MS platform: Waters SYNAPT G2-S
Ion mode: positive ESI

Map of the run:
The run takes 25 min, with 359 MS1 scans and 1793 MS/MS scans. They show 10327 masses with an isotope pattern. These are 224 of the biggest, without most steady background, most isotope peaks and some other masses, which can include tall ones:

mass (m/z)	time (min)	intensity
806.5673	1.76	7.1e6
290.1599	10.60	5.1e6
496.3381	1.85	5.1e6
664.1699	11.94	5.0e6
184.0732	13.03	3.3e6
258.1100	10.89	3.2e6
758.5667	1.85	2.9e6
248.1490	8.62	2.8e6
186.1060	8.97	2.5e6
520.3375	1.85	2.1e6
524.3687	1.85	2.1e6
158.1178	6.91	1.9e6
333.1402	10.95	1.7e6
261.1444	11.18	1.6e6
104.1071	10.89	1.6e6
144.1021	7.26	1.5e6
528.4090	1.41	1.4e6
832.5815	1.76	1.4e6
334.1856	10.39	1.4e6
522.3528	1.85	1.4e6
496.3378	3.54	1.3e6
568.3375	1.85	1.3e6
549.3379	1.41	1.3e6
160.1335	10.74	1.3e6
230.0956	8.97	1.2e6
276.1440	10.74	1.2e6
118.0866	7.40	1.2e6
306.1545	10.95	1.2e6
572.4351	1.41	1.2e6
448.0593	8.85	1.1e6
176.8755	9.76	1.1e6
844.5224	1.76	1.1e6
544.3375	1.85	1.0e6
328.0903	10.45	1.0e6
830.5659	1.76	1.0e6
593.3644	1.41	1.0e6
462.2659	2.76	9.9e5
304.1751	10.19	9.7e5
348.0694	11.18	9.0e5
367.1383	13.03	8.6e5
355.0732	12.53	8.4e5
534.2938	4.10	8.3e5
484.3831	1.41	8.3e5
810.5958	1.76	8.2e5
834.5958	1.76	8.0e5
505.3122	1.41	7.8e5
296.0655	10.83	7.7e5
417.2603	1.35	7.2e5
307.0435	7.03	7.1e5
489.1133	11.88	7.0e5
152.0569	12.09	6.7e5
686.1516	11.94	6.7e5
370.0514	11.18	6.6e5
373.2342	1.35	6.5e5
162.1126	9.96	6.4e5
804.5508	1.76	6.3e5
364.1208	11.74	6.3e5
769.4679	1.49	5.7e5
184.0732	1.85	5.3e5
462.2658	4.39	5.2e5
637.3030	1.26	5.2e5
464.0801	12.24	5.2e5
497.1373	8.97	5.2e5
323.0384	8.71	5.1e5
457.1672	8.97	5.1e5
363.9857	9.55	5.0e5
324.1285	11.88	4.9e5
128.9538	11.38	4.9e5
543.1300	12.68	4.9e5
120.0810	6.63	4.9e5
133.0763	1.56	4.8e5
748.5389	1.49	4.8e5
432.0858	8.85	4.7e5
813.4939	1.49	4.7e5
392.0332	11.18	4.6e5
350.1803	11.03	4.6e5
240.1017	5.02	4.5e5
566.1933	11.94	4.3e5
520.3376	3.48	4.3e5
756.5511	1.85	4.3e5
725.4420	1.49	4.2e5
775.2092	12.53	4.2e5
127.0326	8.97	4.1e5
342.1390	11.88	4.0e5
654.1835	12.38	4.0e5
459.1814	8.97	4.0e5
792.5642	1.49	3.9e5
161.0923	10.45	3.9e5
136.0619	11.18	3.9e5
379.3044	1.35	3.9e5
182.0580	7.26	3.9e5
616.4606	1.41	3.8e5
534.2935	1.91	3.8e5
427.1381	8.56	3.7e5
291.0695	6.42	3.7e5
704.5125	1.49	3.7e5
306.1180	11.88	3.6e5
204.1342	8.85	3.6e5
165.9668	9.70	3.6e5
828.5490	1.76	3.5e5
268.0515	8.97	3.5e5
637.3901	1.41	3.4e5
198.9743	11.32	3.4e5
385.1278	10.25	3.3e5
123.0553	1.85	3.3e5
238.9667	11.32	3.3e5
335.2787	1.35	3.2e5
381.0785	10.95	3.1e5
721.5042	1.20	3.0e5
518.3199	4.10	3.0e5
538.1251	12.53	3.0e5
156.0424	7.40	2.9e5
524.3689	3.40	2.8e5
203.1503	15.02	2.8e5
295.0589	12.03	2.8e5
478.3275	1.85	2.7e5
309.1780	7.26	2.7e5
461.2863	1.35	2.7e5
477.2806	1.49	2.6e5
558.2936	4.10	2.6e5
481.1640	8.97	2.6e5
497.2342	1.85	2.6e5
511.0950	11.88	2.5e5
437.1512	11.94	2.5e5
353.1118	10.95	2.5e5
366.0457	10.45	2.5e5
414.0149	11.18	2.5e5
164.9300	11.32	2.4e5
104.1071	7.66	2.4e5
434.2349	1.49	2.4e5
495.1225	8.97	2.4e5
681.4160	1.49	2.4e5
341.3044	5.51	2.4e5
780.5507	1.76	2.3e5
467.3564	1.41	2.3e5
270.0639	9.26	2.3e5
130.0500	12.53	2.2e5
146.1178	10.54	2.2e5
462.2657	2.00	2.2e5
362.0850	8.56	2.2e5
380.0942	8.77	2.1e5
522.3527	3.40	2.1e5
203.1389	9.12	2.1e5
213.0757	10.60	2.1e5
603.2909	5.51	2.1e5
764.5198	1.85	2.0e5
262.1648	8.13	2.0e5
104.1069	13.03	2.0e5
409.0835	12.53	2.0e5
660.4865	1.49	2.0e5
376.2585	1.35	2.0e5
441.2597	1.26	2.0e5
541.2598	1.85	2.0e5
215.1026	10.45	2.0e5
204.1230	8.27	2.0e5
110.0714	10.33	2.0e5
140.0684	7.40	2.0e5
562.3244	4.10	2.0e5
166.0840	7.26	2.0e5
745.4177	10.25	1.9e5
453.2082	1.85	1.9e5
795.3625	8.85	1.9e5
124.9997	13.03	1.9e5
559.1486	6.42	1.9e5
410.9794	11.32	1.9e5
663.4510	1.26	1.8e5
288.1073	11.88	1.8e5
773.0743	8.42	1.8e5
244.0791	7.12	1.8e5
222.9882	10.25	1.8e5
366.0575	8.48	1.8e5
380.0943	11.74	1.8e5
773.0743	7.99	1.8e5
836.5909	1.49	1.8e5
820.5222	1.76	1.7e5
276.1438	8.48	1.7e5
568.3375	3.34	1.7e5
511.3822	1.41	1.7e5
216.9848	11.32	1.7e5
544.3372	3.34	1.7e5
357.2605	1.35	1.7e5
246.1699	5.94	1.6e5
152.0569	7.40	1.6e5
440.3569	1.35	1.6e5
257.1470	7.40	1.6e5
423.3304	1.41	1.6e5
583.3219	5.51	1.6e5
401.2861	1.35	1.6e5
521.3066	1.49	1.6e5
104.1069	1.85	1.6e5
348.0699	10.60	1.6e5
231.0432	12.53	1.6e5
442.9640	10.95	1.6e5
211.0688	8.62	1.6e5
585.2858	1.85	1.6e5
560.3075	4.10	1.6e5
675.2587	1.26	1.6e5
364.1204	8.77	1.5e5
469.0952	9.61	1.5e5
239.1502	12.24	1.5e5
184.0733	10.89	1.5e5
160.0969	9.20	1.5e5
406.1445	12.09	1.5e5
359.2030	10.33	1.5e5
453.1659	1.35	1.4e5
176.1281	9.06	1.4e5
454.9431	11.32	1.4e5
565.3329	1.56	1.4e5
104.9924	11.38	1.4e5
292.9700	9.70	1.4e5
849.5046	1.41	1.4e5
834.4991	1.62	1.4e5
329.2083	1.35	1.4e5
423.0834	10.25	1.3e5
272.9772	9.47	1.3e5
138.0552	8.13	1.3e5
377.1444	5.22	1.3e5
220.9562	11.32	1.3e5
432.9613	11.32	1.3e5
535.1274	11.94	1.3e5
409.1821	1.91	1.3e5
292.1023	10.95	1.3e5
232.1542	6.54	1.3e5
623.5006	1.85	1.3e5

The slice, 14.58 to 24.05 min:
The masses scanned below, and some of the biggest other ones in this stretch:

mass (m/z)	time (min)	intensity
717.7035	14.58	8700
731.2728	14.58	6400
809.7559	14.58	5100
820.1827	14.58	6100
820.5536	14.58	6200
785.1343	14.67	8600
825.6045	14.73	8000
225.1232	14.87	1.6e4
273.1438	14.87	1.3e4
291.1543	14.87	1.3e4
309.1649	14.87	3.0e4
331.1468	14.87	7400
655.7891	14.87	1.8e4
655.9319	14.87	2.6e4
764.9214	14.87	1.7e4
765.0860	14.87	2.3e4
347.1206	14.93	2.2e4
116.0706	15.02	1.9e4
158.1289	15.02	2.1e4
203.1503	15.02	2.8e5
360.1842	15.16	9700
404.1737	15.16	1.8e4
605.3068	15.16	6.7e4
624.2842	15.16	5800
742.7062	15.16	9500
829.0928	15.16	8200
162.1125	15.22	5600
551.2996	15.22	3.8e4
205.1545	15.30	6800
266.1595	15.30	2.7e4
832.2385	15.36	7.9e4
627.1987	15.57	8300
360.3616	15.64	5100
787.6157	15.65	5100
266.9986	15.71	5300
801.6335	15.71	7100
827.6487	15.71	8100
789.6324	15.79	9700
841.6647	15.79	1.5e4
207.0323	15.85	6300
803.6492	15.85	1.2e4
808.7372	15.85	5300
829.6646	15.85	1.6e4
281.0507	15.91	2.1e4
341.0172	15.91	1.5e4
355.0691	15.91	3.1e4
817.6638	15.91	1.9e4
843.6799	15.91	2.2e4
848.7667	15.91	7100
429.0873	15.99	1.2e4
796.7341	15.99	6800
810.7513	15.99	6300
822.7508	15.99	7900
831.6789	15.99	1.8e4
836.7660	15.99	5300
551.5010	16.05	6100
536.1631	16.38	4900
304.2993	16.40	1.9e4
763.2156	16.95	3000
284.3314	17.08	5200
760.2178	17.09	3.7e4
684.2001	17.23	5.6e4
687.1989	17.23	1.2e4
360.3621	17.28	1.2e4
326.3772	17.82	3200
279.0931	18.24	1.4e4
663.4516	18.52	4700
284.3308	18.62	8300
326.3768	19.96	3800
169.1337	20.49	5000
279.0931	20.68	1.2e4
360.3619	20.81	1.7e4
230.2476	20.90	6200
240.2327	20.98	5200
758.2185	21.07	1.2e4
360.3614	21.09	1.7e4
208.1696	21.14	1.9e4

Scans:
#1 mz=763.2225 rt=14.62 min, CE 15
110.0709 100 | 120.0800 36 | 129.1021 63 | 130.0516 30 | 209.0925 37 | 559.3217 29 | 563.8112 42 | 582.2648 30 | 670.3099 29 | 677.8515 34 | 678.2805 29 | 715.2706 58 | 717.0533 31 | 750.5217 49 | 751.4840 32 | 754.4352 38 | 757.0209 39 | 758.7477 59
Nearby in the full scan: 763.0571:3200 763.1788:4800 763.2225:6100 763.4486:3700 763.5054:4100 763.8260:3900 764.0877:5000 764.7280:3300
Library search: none. Formula: undetermined. Fragments with one fitting formula: 120.0800 C8H10N+, 110.0709 C5H8N3+. Possible markers: 120.0800 (phenylalanine immonium), 110.0709 (histidine immonium). The spectrum may be mixed.

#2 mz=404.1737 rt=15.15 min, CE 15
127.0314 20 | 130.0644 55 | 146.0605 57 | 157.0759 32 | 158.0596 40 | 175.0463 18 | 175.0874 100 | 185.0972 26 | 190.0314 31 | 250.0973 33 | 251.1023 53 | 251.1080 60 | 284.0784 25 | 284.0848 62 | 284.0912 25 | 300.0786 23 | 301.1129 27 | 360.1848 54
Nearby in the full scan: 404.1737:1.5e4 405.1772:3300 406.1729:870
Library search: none. Formula candidates: C19H26N5O3S+ 0.26. Neutral losses: CO2 to 360.1848. Fragments with one fitting formula: 157.0759 C10H9N2+, 130.0644 C9H8N+. Possible markers: 130.0644 (indole methylene).

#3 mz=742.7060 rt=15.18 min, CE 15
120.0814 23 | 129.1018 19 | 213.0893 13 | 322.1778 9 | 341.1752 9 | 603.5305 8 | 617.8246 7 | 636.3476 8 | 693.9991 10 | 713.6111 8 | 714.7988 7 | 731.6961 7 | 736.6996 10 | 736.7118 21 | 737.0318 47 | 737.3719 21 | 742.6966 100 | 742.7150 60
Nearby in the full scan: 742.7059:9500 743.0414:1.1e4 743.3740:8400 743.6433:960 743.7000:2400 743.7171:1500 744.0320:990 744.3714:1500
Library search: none. Formula: undetermined. Fragments with one fitting formula: 120.0814 C8H10N+. Possible markers: 120.0814 (phenylalanine immonium). The spectrum may be mixed.

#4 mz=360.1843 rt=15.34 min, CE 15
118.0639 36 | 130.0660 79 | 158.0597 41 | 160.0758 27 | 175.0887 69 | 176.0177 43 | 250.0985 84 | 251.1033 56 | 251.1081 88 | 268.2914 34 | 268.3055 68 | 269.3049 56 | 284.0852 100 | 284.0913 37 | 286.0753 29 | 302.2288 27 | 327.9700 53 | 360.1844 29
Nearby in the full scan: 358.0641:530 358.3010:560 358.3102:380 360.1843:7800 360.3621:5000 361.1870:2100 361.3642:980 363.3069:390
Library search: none. Formula: undetermined. Fragments with one fitting formula: 130.0660 C9H8N+. Possible markers: 130.0660 (indole methylene). The spectrum may be mixed.

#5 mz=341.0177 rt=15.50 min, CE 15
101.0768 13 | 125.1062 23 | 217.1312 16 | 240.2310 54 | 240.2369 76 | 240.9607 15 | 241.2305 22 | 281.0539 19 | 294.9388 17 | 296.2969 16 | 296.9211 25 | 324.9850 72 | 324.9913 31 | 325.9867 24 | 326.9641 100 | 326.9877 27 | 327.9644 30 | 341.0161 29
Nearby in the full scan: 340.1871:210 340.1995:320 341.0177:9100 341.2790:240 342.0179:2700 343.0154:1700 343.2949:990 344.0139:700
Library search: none. Formula: undetermined.

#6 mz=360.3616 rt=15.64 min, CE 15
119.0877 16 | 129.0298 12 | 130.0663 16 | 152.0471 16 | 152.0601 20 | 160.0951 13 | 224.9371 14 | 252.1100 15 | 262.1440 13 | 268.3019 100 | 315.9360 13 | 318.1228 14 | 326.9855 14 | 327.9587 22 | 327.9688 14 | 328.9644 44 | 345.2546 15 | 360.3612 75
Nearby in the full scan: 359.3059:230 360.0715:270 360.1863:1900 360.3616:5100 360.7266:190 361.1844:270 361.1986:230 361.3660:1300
Ion formula probably C25H46N+. Some main peaks are unassigned, so the spectrum may be mixed.

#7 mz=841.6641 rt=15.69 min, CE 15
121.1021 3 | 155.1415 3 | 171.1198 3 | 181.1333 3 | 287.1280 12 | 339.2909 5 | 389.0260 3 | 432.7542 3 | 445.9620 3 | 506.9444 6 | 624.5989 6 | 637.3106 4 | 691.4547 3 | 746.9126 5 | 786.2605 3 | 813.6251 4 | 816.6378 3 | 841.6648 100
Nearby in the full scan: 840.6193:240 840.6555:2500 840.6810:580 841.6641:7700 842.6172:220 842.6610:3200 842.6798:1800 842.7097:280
Ion formula probably C51H94KO6+. Another ion of the same compound would help confirm this.

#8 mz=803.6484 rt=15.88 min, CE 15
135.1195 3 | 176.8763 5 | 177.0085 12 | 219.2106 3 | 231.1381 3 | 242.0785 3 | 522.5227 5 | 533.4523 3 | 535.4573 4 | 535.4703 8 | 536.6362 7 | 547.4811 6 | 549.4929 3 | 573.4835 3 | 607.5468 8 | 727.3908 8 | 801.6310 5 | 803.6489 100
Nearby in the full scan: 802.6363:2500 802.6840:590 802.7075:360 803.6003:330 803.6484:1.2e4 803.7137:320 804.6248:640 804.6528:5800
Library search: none. Formula: undetermined.

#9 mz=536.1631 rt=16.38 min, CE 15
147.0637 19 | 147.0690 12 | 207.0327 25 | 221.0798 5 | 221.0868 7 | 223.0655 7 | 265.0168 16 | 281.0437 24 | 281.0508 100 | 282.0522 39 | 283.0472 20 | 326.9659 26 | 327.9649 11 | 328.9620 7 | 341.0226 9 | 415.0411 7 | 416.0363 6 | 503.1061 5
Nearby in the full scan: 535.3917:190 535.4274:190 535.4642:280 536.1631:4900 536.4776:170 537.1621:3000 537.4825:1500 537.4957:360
Likely siloxane background ion.

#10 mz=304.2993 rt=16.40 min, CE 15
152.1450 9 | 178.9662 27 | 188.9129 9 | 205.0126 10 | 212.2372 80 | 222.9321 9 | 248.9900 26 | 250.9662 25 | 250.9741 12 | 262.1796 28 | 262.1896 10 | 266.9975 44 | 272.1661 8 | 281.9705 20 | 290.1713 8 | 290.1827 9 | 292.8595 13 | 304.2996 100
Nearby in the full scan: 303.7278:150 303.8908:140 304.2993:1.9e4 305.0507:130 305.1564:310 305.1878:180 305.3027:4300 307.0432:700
[M]+ of C21H38N; a weak lead is Benzododecinium, CCCCCCCCCCCC[N+](C)(C)Cc1ccccc1 or something close to it. Some main peaks are unassigned, so the spectrum may be mixed.

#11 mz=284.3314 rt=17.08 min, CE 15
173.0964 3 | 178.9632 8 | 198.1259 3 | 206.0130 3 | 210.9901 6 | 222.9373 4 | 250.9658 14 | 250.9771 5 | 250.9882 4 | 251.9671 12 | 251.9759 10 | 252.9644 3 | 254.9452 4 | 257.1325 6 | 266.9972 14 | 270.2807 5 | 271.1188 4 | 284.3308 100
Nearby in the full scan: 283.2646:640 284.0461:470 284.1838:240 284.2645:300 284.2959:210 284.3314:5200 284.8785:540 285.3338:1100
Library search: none. Formula: undetermined.

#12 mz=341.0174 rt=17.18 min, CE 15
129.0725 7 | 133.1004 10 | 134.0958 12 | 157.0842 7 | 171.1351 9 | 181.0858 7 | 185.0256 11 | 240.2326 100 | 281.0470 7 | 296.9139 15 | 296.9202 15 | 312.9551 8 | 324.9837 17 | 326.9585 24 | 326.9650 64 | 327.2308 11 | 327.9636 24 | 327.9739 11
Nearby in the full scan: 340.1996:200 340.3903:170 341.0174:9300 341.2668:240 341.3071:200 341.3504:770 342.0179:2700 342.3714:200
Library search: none. Formula: undetermined. Fragments with one fitting formula: 134.0958 C9H12N+, 133.1004 C10H13+.

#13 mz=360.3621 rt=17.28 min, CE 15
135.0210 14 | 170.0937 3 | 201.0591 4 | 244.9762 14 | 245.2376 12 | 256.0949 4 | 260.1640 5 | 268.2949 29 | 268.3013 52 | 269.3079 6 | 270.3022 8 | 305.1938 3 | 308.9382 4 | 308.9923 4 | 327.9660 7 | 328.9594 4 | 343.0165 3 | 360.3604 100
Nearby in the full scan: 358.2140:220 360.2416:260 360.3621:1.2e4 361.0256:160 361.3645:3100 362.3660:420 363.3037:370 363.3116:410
[M]+ of C25H46N; a weak lead is Cetalkonium, CCCCCCCCCCCCCCCC[N+](C)(C)Cc1ccccc1 or something close to it.

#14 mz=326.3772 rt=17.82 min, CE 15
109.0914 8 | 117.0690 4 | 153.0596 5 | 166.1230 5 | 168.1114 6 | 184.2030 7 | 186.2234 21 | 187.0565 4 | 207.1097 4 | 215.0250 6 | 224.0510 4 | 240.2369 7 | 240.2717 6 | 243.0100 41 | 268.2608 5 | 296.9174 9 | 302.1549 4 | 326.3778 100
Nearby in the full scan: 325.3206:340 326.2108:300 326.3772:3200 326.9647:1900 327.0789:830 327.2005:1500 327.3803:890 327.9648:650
Ion formula probably C22H48N+. The spectrum may be mixed.

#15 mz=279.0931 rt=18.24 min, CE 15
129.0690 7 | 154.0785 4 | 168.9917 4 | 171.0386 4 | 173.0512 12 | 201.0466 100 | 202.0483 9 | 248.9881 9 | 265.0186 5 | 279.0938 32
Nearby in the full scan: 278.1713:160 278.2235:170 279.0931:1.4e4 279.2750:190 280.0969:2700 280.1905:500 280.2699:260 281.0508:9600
Tentatively Triphenylphosphine oxide, O=P(c1ccccc1)(c1ccccc1)c1ccccc1 (C18H15OP, [M+H]+). Class: Benzene and substituted derivatives. This scan alone may not settle the call.
Possible structures for C18H15OP [M+H]+ (probability): Triphenylphosphine oxide, O=P(c1ccccc1)(c1ccccc1)c1ccccc1 (0.69); none of these (0.31)

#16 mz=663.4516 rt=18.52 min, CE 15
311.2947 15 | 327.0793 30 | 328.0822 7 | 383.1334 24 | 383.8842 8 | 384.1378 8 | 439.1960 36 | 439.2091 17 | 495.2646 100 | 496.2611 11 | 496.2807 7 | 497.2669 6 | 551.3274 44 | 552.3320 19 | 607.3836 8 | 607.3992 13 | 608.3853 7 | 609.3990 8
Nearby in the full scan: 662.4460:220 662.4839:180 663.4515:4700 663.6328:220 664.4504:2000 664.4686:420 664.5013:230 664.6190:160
The ion is C42H64O4P+. This scan alone may not settle the call.

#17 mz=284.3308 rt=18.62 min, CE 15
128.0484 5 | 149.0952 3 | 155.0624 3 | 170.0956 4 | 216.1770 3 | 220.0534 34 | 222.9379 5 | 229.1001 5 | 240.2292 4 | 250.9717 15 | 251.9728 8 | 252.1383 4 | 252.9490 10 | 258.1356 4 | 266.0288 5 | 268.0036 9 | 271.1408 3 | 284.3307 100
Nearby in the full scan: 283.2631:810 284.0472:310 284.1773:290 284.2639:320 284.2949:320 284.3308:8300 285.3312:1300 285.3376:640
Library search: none. Formula: undetermined.

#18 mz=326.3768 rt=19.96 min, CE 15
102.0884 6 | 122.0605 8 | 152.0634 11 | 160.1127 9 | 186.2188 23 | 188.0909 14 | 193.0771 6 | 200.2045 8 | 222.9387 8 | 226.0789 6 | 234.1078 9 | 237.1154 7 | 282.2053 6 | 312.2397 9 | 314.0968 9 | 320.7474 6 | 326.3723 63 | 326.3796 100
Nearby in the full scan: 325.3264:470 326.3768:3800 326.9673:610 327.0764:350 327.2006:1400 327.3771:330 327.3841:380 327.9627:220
Ion formula probably C22H48N+. This scan alone may not settle the call.

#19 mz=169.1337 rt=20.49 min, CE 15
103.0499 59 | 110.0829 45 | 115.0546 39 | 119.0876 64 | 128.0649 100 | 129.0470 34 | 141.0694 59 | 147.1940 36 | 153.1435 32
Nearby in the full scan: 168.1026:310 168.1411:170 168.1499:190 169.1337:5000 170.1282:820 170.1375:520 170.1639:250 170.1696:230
Ion formula probably C9H17N2O+. This scan alone may not settle the call. Some main peaks are unassigned, so the spectrum may be mixed.

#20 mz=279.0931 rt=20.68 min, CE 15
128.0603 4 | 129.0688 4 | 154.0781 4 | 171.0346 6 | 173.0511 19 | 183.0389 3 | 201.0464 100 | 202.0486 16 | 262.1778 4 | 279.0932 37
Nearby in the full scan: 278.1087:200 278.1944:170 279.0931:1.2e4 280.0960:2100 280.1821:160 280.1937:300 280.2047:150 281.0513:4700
Tentatively Triphenylphosphine oxide, O=P(c1ccccc1)(c1ccccc1)c1ccccc1 (C18H15OP, [M+H]+). Class: Benzene and substituted derivatives. This scan alone may not settle the call.
Possible structures for C18H15OP [M+H]+ (probability): Triphenylphosphine oxide, O=P(c1ccccc1)(c1ccccc1)c1ccccc1 (0.70); none of these (0.30)

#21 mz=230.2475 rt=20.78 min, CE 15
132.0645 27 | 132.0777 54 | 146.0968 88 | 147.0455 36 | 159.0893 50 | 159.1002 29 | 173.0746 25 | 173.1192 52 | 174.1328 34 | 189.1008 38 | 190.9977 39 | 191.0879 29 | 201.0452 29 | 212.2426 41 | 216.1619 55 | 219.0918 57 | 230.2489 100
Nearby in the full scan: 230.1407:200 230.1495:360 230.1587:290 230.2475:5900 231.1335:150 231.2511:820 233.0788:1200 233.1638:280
Ion formula probably C14H32NO+. This scan alone may not settle the call. Some main peaks are unassigned, so the spectrum may be mixed.

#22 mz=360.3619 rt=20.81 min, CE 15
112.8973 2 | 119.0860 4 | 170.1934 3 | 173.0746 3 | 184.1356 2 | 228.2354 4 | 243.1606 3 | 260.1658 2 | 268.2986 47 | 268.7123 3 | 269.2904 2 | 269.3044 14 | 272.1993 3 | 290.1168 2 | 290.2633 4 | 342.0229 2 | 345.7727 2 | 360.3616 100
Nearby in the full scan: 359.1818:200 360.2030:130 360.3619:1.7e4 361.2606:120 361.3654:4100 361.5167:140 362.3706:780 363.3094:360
[M]+ of C25H46N; a weak lead is Cetalkonium, CCCCCCCCCCCCCCCC[N+](C)(C)Cc1ccccc1 or something close to it. Class: Benzene and substituted derivatives.

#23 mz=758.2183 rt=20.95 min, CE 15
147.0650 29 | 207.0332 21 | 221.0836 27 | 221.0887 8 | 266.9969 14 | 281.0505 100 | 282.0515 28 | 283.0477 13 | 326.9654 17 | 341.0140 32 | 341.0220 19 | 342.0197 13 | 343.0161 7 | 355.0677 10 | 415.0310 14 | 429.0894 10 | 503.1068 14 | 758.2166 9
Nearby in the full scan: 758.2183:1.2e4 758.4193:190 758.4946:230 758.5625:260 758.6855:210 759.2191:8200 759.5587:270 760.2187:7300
Likely siloxane background ion.

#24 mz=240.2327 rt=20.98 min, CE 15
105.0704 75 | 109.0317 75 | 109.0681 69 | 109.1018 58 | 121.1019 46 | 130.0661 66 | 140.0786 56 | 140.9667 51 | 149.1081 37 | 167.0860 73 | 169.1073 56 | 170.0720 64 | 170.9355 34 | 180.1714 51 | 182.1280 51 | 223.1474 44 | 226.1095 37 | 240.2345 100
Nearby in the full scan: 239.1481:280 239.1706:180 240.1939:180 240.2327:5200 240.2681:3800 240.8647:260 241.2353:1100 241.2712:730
Ion formula probably C15H30NO+. This scan alone may not settle the call. Some main peaks are unassigned, so the spectrum may be mixed. The spectrum may be mixed.

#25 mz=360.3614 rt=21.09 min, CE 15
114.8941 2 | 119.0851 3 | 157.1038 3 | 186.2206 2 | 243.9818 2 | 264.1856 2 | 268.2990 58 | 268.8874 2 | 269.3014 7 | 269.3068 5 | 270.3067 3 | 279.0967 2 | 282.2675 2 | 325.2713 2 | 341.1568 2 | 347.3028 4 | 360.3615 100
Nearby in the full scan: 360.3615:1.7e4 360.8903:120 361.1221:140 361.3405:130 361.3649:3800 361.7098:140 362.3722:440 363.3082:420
[M]+ of C25H46N; a weak lead is Cetalkonium, CCCCCCCCCCCCCCCC[N+](C)(C)Cc1ccccc1 or something close to it. Class: Benzene and substituted derivatives.

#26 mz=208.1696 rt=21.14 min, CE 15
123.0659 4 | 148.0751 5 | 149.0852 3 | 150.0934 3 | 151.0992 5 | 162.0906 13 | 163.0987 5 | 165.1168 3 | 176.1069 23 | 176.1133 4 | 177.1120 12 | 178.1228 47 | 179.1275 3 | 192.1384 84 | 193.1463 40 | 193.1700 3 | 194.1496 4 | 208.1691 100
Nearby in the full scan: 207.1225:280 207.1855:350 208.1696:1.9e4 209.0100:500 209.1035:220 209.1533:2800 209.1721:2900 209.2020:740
Ion formula probably C13H22NO+.
Possible structures for C13H21NO [M+H]+ (probability): CC(C)(C)c1ccc(O)c(C(C)(C)C)n1 (in silico) (0.13); none of these (0.87)

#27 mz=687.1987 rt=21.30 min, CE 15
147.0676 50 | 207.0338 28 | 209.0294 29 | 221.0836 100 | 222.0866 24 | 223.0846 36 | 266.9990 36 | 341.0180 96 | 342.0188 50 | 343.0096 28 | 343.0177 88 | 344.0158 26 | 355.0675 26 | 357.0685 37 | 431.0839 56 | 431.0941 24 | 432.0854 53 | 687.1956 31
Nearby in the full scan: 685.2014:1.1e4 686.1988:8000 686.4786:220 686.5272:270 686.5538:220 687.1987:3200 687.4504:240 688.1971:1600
Likely siloxane background ion. The spectrum may be mixed.

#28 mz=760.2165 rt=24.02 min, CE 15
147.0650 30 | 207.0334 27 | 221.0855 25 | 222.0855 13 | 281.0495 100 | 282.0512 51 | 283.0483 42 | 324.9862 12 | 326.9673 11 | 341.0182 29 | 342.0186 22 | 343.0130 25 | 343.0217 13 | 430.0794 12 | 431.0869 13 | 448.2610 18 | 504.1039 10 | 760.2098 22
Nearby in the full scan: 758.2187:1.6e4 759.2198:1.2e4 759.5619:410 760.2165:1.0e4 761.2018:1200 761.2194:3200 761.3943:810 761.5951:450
Likely siloxane background ion.

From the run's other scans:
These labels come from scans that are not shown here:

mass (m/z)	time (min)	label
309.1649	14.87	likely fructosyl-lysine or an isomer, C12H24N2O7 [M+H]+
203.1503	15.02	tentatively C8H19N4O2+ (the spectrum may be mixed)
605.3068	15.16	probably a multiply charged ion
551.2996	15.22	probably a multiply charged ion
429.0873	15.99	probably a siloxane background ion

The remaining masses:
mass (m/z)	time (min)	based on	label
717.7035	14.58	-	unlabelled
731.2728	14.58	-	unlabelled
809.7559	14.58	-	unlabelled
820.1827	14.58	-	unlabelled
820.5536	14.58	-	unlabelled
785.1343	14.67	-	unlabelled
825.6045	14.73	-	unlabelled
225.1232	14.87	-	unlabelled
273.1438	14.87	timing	probably [M+H-2H2O]+ of the molecule that gives 309.1649 (likely fructosyl-lysine or an isomer)
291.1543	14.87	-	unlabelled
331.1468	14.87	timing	probably [M+Na]+ of the molecule that gives 309.1649 (likely fructosyl-lysine or an isomer)
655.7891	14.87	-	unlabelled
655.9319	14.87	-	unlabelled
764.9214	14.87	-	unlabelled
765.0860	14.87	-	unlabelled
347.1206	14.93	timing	probably [M+K]+ of the molecule that gives 309.1649 (likely fructosyl-lysine or an isomer)
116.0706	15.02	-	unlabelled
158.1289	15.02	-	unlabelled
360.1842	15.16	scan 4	unlabelled
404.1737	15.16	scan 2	unlabelled
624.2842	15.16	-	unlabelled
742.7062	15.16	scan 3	unlabelled
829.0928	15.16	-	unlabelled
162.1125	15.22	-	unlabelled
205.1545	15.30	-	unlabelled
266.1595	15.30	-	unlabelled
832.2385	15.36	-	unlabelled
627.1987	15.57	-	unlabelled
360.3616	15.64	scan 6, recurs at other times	tentatively C25H46N+ (the spectrum may be mixed) (perhaps background, or a peak's tail)
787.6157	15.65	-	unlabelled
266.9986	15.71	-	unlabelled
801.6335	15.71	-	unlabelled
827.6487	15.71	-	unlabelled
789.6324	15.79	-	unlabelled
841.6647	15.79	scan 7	tentatively C51H94KO6+
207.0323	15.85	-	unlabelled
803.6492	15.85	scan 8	unlabelled
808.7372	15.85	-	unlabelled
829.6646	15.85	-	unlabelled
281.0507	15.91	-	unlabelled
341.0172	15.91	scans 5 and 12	unlabelled
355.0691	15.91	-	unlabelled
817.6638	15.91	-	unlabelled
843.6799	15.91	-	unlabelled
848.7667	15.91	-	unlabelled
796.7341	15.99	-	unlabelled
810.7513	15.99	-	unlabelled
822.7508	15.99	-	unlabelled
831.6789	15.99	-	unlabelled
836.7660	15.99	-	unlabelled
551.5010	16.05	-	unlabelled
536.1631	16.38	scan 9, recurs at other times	probably a siloxane background ion (perhaps background, or a peak's tail)
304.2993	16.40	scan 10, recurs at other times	tentatively Benzododecinium or an isomer, C21H38N [M]+ (the spectrum may be mixed), usually a lab contaminant (perhaps background, or a peak's tail)
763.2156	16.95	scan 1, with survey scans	probably an isotope peak of 760.2178
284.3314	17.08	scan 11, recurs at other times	unlabelled (perhaps background, or a peak's tail)
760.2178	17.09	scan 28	probably a siloxane background ion
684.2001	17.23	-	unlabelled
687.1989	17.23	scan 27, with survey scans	probably an isotope peak of 684.2001
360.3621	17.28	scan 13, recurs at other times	tentatively Cetalkonium or an isomer, C25H46N [M]+, usually a lab contaminant (perhaps background, or a peak's tail)
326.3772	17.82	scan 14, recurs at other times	tentatively C22H48N+ (the spectrum may be mixed) (perhaps background, or a peak's tail)
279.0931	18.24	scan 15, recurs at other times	tentatively Triphenylphosphine oxide, C18H15OP [M+H]+, usually a lab contaminant (perhaps background, or a peak's tail)
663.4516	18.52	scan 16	probably C42H64O4P+
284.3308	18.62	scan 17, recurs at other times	unlabelled (perhaps background, or a peak's tail)
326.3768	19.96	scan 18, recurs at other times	tentatively C22H48N+ (perhaps background, or a peak's tail)
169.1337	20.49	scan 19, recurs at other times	tentatively C9H17N2O+ (the spectrum may be mixed) (perhaps background, or a peak's tail)
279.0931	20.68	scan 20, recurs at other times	tentatively Triphenylphosphine oxide, C18H15OP [M+H]+, usually a lab contaminant (perhaps background, or a peak's tail)
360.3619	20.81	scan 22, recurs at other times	tentatively Cetalkonium or an isomer, C25H46N [M]+, usually a lab contaminant (perhaps background, or a peak's tail)
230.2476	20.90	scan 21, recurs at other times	tentatively C14H32NO+ (the spectrum may be mixed) (perhaps background, or a peak's tail)
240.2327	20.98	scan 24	tentatively C15H30NO+ (the spectrum may be mixed)
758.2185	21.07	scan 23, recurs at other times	probably a siloxane background ion (perhaps background, or a peak's tail)
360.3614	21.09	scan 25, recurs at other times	tentatively Cetalkonium or an isomer, C25H46N [M]+, usually a lab contaminant (perhaps background, or a peak's tail)
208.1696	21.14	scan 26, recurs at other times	tentatively C13H22NO+ (perhaps background, or a peak's tail)

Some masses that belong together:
- At 14.87 min, 4 masses probably come from one molecule, likely fructosyl-lysine or an isomer (C12H24N2O7): 309.1649 [M+H]+, 331.1468 [M+Na]+, 347.1206 [M+K]+ and 273.1438 [M+H-2H2O]+.